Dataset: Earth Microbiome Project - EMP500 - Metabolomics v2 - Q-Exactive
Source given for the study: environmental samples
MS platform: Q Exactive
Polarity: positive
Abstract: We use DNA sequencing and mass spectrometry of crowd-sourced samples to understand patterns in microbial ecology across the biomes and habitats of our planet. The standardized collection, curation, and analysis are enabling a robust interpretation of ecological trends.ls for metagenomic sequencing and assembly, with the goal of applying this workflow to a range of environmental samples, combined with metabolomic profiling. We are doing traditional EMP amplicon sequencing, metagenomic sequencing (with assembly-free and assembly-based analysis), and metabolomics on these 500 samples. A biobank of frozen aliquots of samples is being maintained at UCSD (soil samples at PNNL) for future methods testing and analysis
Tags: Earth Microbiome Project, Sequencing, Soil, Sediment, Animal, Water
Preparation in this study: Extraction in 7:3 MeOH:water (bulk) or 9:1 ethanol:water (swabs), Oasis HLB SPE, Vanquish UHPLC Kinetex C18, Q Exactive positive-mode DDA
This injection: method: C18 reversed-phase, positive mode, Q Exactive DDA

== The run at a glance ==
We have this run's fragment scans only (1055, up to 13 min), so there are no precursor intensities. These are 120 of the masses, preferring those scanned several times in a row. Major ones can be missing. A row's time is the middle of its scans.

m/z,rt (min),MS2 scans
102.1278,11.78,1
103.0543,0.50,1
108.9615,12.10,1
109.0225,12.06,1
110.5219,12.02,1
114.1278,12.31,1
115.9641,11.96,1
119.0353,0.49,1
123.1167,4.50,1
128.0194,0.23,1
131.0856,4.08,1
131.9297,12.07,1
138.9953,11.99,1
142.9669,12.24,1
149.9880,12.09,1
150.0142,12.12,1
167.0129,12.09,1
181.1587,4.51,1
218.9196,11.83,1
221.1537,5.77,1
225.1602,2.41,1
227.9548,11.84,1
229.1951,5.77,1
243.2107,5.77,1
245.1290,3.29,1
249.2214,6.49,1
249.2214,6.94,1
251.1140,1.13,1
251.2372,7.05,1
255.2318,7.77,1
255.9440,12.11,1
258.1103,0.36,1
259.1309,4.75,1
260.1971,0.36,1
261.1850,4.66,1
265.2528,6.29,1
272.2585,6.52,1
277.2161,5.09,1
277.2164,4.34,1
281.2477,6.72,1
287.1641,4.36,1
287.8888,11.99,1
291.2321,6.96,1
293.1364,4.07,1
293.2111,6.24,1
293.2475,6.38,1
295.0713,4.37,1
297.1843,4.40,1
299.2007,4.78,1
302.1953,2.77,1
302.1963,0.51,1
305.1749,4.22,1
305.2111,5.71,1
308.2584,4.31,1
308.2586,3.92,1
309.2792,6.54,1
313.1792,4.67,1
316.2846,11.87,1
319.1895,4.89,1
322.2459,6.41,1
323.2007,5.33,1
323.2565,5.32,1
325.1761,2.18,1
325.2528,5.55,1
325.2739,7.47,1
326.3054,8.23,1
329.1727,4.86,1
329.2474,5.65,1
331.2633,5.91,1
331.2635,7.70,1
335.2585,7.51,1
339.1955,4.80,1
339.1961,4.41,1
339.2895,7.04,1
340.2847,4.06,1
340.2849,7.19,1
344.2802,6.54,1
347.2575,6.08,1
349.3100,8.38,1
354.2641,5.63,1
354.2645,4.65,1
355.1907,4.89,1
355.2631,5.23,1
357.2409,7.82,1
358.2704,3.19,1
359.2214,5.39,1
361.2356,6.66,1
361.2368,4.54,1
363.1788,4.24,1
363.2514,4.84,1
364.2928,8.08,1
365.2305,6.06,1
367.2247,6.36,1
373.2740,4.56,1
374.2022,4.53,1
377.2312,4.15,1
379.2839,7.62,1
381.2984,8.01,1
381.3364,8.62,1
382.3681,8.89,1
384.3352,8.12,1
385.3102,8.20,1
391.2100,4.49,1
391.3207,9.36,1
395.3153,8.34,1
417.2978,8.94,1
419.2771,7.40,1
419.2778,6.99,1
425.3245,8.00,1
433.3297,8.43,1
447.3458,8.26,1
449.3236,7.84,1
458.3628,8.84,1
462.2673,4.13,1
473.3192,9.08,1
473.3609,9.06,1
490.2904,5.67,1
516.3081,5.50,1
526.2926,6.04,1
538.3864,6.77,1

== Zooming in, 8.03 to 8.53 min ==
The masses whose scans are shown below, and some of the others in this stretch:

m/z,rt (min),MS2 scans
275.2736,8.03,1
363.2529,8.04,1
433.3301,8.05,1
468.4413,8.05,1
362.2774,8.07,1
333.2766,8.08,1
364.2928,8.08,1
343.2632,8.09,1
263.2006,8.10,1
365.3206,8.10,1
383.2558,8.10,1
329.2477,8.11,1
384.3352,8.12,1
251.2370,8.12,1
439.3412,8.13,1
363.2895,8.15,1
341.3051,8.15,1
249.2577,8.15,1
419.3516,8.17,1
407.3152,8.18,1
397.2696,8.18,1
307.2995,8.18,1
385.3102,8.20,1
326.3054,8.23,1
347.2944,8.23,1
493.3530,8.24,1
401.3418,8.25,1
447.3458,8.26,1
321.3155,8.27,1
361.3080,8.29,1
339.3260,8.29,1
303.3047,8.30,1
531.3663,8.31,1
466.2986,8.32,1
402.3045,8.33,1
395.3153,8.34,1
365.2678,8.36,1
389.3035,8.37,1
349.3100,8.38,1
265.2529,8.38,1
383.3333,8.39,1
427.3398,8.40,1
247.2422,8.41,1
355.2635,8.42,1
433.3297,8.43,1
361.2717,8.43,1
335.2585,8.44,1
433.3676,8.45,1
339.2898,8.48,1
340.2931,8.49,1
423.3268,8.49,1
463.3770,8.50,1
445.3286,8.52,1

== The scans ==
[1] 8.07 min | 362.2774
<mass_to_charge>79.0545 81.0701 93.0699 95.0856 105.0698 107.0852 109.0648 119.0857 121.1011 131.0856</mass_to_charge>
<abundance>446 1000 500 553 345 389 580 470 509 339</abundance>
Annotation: Ion formula probably C23H37O3+. The selected precursor is its M+1 isotope peak. Confidence 0.77.

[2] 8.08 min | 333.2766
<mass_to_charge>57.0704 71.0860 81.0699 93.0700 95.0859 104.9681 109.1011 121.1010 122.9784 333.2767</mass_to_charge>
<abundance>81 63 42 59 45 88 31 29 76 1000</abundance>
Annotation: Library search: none. Formula: undetermined. By mass alone: 109.1011 C8H13+, 95.0859 C7H11+, 93.0700 C7H9+, 81.0699 C6H9+, 71.0860 C5H11+, 57.0704 C4H9+.

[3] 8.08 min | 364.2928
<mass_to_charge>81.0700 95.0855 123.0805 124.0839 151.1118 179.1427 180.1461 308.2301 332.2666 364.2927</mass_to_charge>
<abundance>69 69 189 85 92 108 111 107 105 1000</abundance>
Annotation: [M+H]+ of C23H38O3; a weak lead is methyl 11-(3,4-dimethyl-5-pentylfuran-2-yl)undec-10-enoate, CCCCCc1oc(C=CCCCCCCCCC(=O)OC)c(C)c1C or something close to it. The selected precursor is its M+1 isotope peak. Confidence 0.56.

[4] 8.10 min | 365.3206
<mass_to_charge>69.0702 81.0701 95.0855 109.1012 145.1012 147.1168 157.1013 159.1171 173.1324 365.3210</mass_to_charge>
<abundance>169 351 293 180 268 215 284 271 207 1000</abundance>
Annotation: Ion formula probably C27H41+. A better scan would help confirm this. Confidence 0.89.
Peaks: 365.3210 precursor; 173.1324 C13H17+ (loss of C14H24); 159.1171 C12H15+; 157.1013 C12H13+; 109.1012 C8H13+; 95.0855 C7H11+; 81.0701 C6H9+; 69.0702 C5H9+

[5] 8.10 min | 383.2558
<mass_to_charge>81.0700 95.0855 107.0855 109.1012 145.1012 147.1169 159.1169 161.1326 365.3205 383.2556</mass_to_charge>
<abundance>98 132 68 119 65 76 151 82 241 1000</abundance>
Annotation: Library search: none. Formula: undetermined. By mass alone: 161.1326 C12H17+, 159.1169 C12H15+, 109.1012 C8H13+, 107.0855 C8H11+, 95.0855 C7H11+, 81.0700 C6H9+.

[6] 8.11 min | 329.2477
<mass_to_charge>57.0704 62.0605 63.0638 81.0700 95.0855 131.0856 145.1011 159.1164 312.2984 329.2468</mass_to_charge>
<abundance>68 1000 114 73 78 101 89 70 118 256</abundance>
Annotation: Ion formula C22H33O2+; adduct and structure open. Some main peaks are unassigned, so the spectrum may be mixed.

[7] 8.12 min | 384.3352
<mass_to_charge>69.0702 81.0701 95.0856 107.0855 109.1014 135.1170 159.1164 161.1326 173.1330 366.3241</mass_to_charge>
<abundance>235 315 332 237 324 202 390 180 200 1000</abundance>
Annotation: Ion formula probably C27H43O+. The selected precursor is its M+1 isotope peak. Confidence 0.80.

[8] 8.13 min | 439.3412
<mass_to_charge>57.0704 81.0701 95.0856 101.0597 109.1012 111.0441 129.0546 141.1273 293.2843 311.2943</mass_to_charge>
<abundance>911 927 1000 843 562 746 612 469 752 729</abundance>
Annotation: Formula C26H46O5 ([M+H]+), rings plus double bonds: 4. No structure assigned.
Peaks: 311.2943 C20H39O2+ (loss of C6H8O3); 293.2843 C20H37O+ (loss of C6H10O4); 141.1273 C9H17O+; 129.0546 C6H9O3+; 111.0441 C6H7O2+; 109.1012 C8H13+; 101.0597 C5H9O2+; 95.0856 C7H11+; 81.0701 C6H9+; 57.0704 C4H9+

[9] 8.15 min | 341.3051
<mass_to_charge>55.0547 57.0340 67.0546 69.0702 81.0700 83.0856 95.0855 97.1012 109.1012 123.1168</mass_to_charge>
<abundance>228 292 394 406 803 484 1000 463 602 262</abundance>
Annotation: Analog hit: MG 18:1 | [M+H-H2O]+ | delta +2.0157 | +H2. Ion formula C21H41O3+. Most simply two more hydrogens (a reduced form), position undetermined. The formula is firmer than the structure.
Peaks: 123.1168 C9H15+; 109.1012 C8H13+; 97.1012 C7H13+; 95.0855 C7H11+; 83.0856 C6H11+; 81.0700 C6H9+; 69.0702 C5H9+; 67.0546 C5H7+; 57.0340 C3H5O+; 55.0547 C4H7+

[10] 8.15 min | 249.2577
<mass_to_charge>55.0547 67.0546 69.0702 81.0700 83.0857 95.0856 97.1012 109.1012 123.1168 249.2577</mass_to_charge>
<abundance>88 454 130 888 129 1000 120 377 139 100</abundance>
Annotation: Ion formula C18H33+; adduct and structure open. Confidence 1.00.
Peaks: 249.2577 precursor; 123.1168 C9H15+ (loss of C9H18); 109.1012 C8H13+ (loss of C10H20); 97.1012 C7H13+ (loss of C11H20); 95.0856 C7H11+ (loss of C11H22); 83.0857 C6H11+ (loss of C12H22); 81.0700 C6H9+ (loss of C12H24); 69.0702 C5H9+ (loss of C13H24); 67.0546 C5H7+ (loss of C13H26); 55.0547 C4H7+ (loss of C14H26)

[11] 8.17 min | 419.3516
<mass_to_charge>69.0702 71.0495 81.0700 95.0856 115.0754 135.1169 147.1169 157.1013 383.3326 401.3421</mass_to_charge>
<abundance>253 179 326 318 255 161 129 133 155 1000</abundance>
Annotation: Ion C27H47O3+, likely [M+H]+ of C27H46O3; structure open. Confidence 0.92.
Peaks: 401.3421 C27H45O2+ (loss of H2O); 157.1013 C12H13+; 115.0754 C6H11O2+; 95.0856 C7H11+; 81.0700 C6H9+; 71.0495 C4H7O+; 69.0702 C5H9+

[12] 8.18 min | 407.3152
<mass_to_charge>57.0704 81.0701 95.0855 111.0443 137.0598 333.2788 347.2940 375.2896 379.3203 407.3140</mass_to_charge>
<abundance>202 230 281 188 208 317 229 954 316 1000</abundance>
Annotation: Ion formula probably C25H43O4+. Confidence 0.53.
Peaks: 407.3140 precursor; 379.3203 C24H43O3+ (loss of CO); 375.2896 C24H39O3+ (loss of CH4O); 347.2940 C23H39O2+ (loss of C2H4O2); 333.2788 C22H37O2+ (loss of C3H6O2); 137.0598 C8H9O2+; 111.0443 C6H7O2+; 95.0855 C7H11+; 81.0701 C6H9+; 57.0704 C4H9+

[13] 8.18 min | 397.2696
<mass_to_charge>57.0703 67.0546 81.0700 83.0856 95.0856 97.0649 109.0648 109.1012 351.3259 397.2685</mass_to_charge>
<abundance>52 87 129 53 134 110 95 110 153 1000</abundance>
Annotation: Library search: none. Formula: undetermined. By mass alone: 109.1012 C8H13+, 109.0648 C7H9O+, 97.0649 C6H9O+, 95.0856 C7H11+, 83.0856 C6H11+, 81.0700 C6H9+, 67.0546 C5H7+, 57.0703 C4H9+.

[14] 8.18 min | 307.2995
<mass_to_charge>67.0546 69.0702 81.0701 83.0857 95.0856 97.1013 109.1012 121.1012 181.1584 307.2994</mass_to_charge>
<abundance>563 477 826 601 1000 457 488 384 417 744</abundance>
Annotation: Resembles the [M+H-H2O]+ spectrum of FA 18:1 (m/z 265.2526); the precursor differs by +C3H6. Ion formula C21H39O+. Most simply C3H6 more (longer chain), position undetermined. Treat the relationship as a lead only.
Peaks: 307.2994 precursor; 181.1584 C12H21O+ (loss of C9H18); 109.1012 C8H13+ (loss of C13H26O); 97.1013 C7H13+; 95.0856 C7H11+; 83.0857 C6H11+; 81.0701 C6H9+; 69.0702 C5H9+; 67.0546 C5H7+

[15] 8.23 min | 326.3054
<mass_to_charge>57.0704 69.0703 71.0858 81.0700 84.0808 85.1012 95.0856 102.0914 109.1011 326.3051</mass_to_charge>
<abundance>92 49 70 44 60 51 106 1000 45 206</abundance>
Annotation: Ion formula C20H40NO2+; adduct and structure open. Confidence 1.00.
Peaks: 326.3051 precursor; 109.1011 C8H13+; 102.0914 C5H12NO+; 95.0856 C7H11+; 85.1012 C6H13+; 84.0808 C5H10N+; 81.0700 C6H9+; 71.0858 C5H11+; 69.0703 C5H9+; 57.0704 C4H9+

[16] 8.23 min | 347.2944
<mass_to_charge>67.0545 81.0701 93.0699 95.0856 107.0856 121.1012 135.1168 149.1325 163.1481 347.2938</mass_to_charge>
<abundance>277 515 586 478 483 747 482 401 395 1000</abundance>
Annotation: Ion formula C23H39O2+; adduct and structure open. Confidence 0.99.
Peaks: 347.2938 precursor; 163.1481 C12H19+ (loss of C11H20O2); 149.1325 C11H17+ (loss of C12H22O2); 107.0856 C8H11+; 95.0856 C7H11+; 93.0699 C7H9+; 81.0701 C6H9+; 67.0545 C5H7+

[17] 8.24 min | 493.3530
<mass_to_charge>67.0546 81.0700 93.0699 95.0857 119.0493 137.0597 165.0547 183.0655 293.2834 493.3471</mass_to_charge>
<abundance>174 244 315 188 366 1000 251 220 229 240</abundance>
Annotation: Level 4: C29H49O6+.
Peaks: 493.3471 precursor; 293.2834 C20H37O+; 183.0655 C9H11O4+; 165.0547 C9H9O3+; 137.0597 C8H9O2+; 119.0493 C8H7O+; 95.0857 C7H11+; 93.0699 C7H9+; 81.0700 C6H9+; 67.0546 C5H7+

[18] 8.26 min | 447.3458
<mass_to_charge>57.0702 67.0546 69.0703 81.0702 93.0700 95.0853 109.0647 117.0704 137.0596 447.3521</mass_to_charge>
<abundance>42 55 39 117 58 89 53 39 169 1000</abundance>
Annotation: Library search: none. Ranked ion formulas (unconfirmed): C28H47O4+, score 0.32. By mass alone: 117.0704 C9H9+, 109.0647 C7H9O+, 95.0853 C7H11+, 93.0700 C7H9+, 81.0702 C6H9+, 69.0703 C5H9+, 67.0546 C5H7+, 57.0702 C4H9+.

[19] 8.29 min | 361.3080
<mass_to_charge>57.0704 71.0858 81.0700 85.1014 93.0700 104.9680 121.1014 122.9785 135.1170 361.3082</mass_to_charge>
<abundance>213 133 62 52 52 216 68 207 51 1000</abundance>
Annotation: Ion formula C22H42NaO2+; adduct and structure open. Another ion of the same compound would help confirm this. Confidence 0.93.
Peaks: 361.3082 precursor; 93.0700 C7H9+; 85.1014 C6H13+; 81.0700 C6H9+; 71.0858 C5H11+; 57.0704 C4H9+

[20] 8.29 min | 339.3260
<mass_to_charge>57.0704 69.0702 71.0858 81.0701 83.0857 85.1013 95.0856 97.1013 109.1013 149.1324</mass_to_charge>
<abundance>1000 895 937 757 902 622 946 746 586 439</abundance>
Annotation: Ion C22H43O2+, likely [M+H-H2O]+ of C22H44O3; structure open. Confidence 0.83.
Peaks: 149.1324 C11H17+; 109.1013 C8H13+; 97.1013 C7H13+; 95.0856 C7H11+; 85.1013 C6H13+; 83.0857 C6H11+; 81.0701 C6H9+; 71.0858 C5H11+; 69.0702 C5H9+; 57.0704 C4H9+

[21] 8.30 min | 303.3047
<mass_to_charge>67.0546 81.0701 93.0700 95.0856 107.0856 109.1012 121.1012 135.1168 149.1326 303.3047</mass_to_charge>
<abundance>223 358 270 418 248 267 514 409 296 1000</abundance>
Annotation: Ion formula C22H39+; adduct and structure open. Confidence 0.98.
Peaks: 303.3047 precursor; 149.1326 C11H17+ (loss of C11H22); 109.1012 C8H13+ (loss of C14H26); 107.0856 C8H11+ (loss of C14H28); 95.0856 C7H11+; 93.0700 C7H9+; 81.0701 C6H9+; 67.0546 C5H7+

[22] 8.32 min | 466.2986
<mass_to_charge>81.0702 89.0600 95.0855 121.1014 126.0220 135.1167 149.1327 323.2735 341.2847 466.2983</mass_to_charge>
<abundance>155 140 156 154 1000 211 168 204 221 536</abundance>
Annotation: [M+H-H2O]+, C26H45NO5S, C1CC2C3CCC4CC(O)CCC4(C)C3CCC2(C)C1C(C)CCC(=O)NCCS(=O)(=O)O, Taurolithocholic acid [level 2].
Peaks: 466.2983 precursor; 341.2847 C24H37O+ (loss of C2H7NO3S); 323.2735 C24H35+; 149.1327 C11H17+; 126.0220 C2H8NO3S+; 95.0855 C7H11+; 81.0702 C6H9+

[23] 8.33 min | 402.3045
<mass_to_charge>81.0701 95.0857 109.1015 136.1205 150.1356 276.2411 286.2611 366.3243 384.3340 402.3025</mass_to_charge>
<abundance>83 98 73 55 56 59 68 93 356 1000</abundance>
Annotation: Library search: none. Formula: undetermined. By mass alone: 109.1015 C8H13+, 95.0857 C7H11+, 81.0701 C6H9+.

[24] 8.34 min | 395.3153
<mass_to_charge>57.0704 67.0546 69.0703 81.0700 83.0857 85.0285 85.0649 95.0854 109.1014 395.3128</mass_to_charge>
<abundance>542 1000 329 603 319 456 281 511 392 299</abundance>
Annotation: Ion formula C24H43O4+; adduct and structure open. Confidence 0.93.
Peaks: 395.3128 precursor; 109.1014 C8H13+; 95.0854 C7H11+; 85.0649 C5H9O+; 85.0285 C4H5O2+; 83.0857 C6H11+; 81.0700 C6H9+; 69.0703 C5H9+; 67.0546 C5H7+; 57.0704 C4H9+

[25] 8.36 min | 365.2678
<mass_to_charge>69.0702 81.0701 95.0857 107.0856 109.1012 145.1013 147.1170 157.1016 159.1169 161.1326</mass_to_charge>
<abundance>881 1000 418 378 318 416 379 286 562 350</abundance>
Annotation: Ion formula C22H37O4+; adduct and structure open. A better scan would help confirm this. Confidence 0.96.
Peaks: 161.1326 C12H17+; 159.1169 C12H15+; 157.1016 C12H13+; 109.1012 C8H13+; 107.0856 C8H11+; 95.0857 C7H11+; 81.0701 C6H9+; 69.0702 C5H9+

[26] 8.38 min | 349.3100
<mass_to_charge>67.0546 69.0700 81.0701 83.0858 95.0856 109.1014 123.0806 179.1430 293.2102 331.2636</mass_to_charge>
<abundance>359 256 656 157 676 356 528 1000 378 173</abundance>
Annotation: Ion formula C23H41O2+; adduct and structure open. Confidence 0.99. Likely class: Fatty Acyls.
Peaks: 179.1430 C12H19O+ (loss of C11H22O); 123.0806 C8H11O+; 109.1014 C8H13+; 95.0856 C7H11+; 83.0858 C6H11+; 81.0701 C6H9+; 69.0700 C5H9+; 67.0546 C5H7+

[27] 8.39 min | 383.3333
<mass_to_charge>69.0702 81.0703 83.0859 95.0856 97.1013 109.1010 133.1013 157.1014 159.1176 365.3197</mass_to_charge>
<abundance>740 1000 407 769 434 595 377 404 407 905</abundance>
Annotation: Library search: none. Formula: undetermined. By mass alone: 157.1014 C12H13+, 109.1010 C8H13+, 97.1013 C7H13+, 95.0856 C7H11+, 83.0859 C6H11+, 81.0703 C6H9+, 69.0702 C5H9+.

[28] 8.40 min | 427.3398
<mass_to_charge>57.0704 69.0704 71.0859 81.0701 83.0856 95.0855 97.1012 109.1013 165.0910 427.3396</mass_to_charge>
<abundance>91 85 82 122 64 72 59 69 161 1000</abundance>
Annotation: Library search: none. Formula: undetermined. By mass alone: 165.0910 C10H13O2+, 109.1013 C8H13+, 97.1012 C7H13+, 95.0855 C7H11+, 83.0856 C6H11+, 81.0701 C6H9+, 71.0859 C5H11+, 69.0704 C5H9+.

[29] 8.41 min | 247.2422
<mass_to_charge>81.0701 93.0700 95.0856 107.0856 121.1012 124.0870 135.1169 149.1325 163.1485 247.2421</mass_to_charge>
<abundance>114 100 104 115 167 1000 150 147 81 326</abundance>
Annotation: Ion formula C18H31+; adduct and structure open.

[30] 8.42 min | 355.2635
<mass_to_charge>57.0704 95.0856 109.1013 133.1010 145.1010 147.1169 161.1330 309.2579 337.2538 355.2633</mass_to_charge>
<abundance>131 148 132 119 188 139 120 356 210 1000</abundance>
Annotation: [M+H-2H2O]+ of C24H38O4; a weak lead is 12-Ketolithocholic acid, CC(CCC(=O)O)C1CCC2C3CCC4CC(O)CCC4(C)C3CC(=O)C12C or something close to it. Confidence 0.69.
Peaks: 355.2633 precursor; 309.2579 C23H33+ (loss of CH2O2); 161.1330 C12H17+ (loss of C12H18O2); 109.1013 C8H13+; 95.0856 C7H11+; 57.0704 C4H9+
Possible structures for C24H38O4 [M+H-2H2O]+ (probability): 12-Ketolithocholic acid, CC(CCC(=O)O)C1CCC2C3CCC4CC(O)CCC4(C)C3CC(=O)C12C, p=29%; not listed, p=71%

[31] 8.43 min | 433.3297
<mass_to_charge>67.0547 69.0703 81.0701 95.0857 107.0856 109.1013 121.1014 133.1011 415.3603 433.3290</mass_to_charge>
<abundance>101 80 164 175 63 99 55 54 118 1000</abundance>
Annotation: Ion formula probably C27H45O4+. A better scan would help confirm this. Confidence 0.83.
Peaks: 433.3290 precursor; 109.1013 C8H13+; 107.0856 C8H11+; 95.0857 C7H11+; 81.0701 C6H9+; 69.0703 C5H9+; 67.0547 C5H7+

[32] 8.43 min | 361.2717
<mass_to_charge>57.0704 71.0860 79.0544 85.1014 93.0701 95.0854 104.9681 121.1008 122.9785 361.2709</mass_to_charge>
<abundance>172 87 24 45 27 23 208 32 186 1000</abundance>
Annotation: Ion formula C21H38NaO3+; adduct and structure open. Another ion of the same compound would help confirm this. Confidence 0.96.
Peaks: 361.2709 precursor; 95.0854 C7H11+; 93.0701 C7H9+; 85.1014 C6H13+; 79.0544 C6H7+; 71.0860 C5H11+; 57.0704 C4H9+

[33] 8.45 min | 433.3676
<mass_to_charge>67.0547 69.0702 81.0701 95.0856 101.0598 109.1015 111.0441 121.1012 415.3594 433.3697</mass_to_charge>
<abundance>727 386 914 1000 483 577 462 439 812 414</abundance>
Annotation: Ion formula C28H49O3+; adduct and structure open. Confidence 0.99.
Peaks: 433.3697 precursor; 111.0441 C6H7O2+; 109.1015 C8H13+; 101.0598 C5H9O2+; 95.0856 C7H11+; 81.0701 C6H9+; 69.0702 C5H9+; 67.0547 C5H7+

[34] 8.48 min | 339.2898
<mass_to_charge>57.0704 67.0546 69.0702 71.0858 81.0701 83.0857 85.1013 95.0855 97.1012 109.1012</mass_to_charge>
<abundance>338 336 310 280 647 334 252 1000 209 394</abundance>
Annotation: Ion C21H39O3+, likely [M+H-H2O]+ of C21H40O4; structure open. Confidence 0.95. Likely class: Glycerolipids.
Peaks: 109.1012 C8H13+; 97.1012 C7H13+; 95.0855 C7H11+; 85.1013 C6H13+; 83.0857 C6H11+; 81.0701 C6H9+; 71.0858 C5H11+; 69.0702 C5H9+; 67.0546 C5H7+; 57.0704 C4H9+

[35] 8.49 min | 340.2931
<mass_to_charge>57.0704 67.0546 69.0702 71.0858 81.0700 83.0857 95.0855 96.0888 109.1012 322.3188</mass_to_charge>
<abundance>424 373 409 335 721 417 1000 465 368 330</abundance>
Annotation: Ion formula probably C21H39O3+. The selected precursor is its M+1 isotope peak. Confidence 0.74.

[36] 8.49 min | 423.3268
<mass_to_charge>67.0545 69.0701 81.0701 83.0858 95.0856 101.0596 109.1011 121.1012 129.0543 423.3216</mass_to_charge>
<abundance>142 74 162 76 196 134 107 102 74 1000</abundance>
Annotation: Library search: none. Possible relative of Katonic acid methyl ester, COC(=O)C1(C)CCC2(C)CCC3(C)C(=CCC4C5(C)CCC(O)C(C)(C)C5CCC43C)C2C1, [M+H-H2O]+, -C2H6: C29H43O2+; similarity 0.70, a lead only. Ranked ion formulas (unconfirmed): C29H43O2+, score 0.37. By mass alone: 129.0543 C6H9O3+, 109.1011 C8H13+, 101.0596 C5H9O2+, 95.0856 C7H11+, 83.0858 C6H11+, 81.0701 C6H9+, 69.0701 C5H9+, 67.0545 C5H7+.

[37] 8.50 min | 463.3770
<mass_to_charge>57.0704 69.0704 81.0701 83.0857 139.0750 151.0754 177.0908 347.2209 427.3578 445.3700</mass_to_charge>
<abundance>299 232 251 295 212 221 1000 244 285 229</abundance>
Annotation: Ion C29H51O4+, likely [M+H]+ of C29H50O4; structure open. A better scan would help confirm this. Confidence 0.76.
Peaks: 427.3578 C29H47O2+ (loss of 2 H2O); 177.0908 C11H13O2+; 151.0754 C9H11O2+; 139.0750 C8H11O2+; 83.0857 C6H11+; 81.0701 C6H9+; 69.0704 C5H9+; 57.0704 C4H9+
Possible structures for C29H50O4 [M+H]+ (probability): Alpha-Tocospiro A, CC(=O)C1(O)C(C)=C(C)C(=O)C12CCC(C)(CCCC(C)CCCC(C)CCCC(C)C)O2, p=7%; CC1=C(C)C(=O)C2(CCC(C)(O)CCCC(C)CCCC(C)CCCC(C)C)OC2(C)C1=O, p=4%; CC(=O)C12OC(C)(CCCC(C)CCCC(C)CCCC(C)C)CCC1(O)C(=O)C(C)=C2C, p=3%; CC1=C(CCC(C)(O)CCCC(C)CCCC(C)CCCC(C)C)C(=O)C2(C)OC2(C)C1=O, p=3%; not listed, p=83%

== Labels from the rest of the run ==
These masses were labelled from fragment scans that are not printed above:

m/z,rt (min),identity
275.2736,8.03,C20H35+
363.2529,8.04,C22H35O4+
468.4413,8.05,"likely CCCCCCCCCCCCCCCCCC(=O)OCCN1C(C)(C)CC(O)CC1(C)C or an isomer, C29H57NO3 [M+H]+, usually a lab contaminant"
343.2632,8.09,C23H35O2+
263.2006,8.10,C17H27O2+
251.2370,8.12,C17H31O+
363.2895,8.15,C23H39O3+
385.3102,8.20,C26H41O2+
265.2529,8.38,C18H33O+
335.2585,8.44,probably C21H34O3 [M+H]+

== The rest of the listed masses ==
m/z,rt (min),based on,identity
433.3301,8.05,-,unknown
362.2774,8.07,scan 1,perhaps an isotope peak of C23H37O3+
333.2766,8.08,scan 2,unknown
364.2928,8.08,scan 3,perhaps an isotope peak of C23H39O3+
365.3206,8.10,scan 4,tentatively C27H41+
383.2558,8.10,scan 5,unknown
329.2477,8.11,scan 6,probably C22H33O2+ (the spectrum may be mixed)
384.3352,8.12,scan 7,perhaps an isotope peak of C27H43O+
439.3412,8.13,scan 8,probably C26H46O5 [M+H]+
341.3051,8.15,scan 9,C21H41O3+
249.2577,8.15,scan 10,C18H33+
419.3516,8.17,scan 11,probably C27H46O3 [M+H]+
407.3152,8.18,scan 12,tentatively C25H43O4+
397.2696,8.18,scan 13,unknown
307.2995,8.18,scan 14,C21H39O+
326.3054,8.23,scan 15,C20H40NO2+
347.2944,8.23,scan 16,C23H39O2+
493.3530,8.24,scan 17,C29H49O6+
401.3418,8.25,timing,probably [M+H-H2O]+ of the molecule that gives 419.3516 (C27H46O3)
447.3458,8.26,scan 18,unknown
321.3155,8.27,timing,probably [M+H-2H2O]+ of the molecule that gives 339.3260 (C22H44O3)
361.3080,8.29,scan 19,probably C22H42NaO2+
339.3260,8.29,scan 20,probably C22H44O3 [M+H-H2O]+
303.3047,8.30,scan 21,C22H39+
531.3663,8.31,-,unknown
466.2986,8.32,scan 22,"putatively Taurolithocholic acid, C26H45NO5S [M+H-H2O]+"
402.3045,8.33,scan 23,unknown
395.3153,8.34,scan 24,C24H43O4+
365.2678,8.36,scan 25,probably C22H37O4+
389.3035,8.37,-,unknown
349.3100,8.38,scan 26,C23H41O2+
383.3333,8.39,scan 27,unknown
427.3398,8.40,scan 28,unknown
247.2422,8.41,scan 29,probably C18H31+
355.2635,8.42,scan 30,"tentatively 12-Ketolithocholic acid or an isomer, C24H38O4 [M+H-2H2O]+"
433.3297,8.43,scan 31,tentatively C27H45O4+
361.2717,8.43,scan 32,probably C21H38NaO3+
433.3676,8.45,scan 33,C28H49O3+
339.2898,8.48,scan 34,probably C21H40O4 [M+H-H2O]+
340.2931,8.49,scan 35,perhaps an isotope peak of C21H39O3+
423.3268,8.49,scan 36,unknown
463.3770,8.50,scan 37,probably C29H50O4 [M+H]+
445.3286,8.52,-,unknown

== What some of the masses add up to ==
- At 8.17 min, 2 masses probably come from one molecule, C27H46O3: 419.3516 [M+H]+ and 401.3418 [M+H-H2O]+.
- At 8.29 min, 2 masses probably come from one molecule, C22H44O3: 339.3260 [M+H-H2O]+ and 321.3155 [M+H-2H2O]+.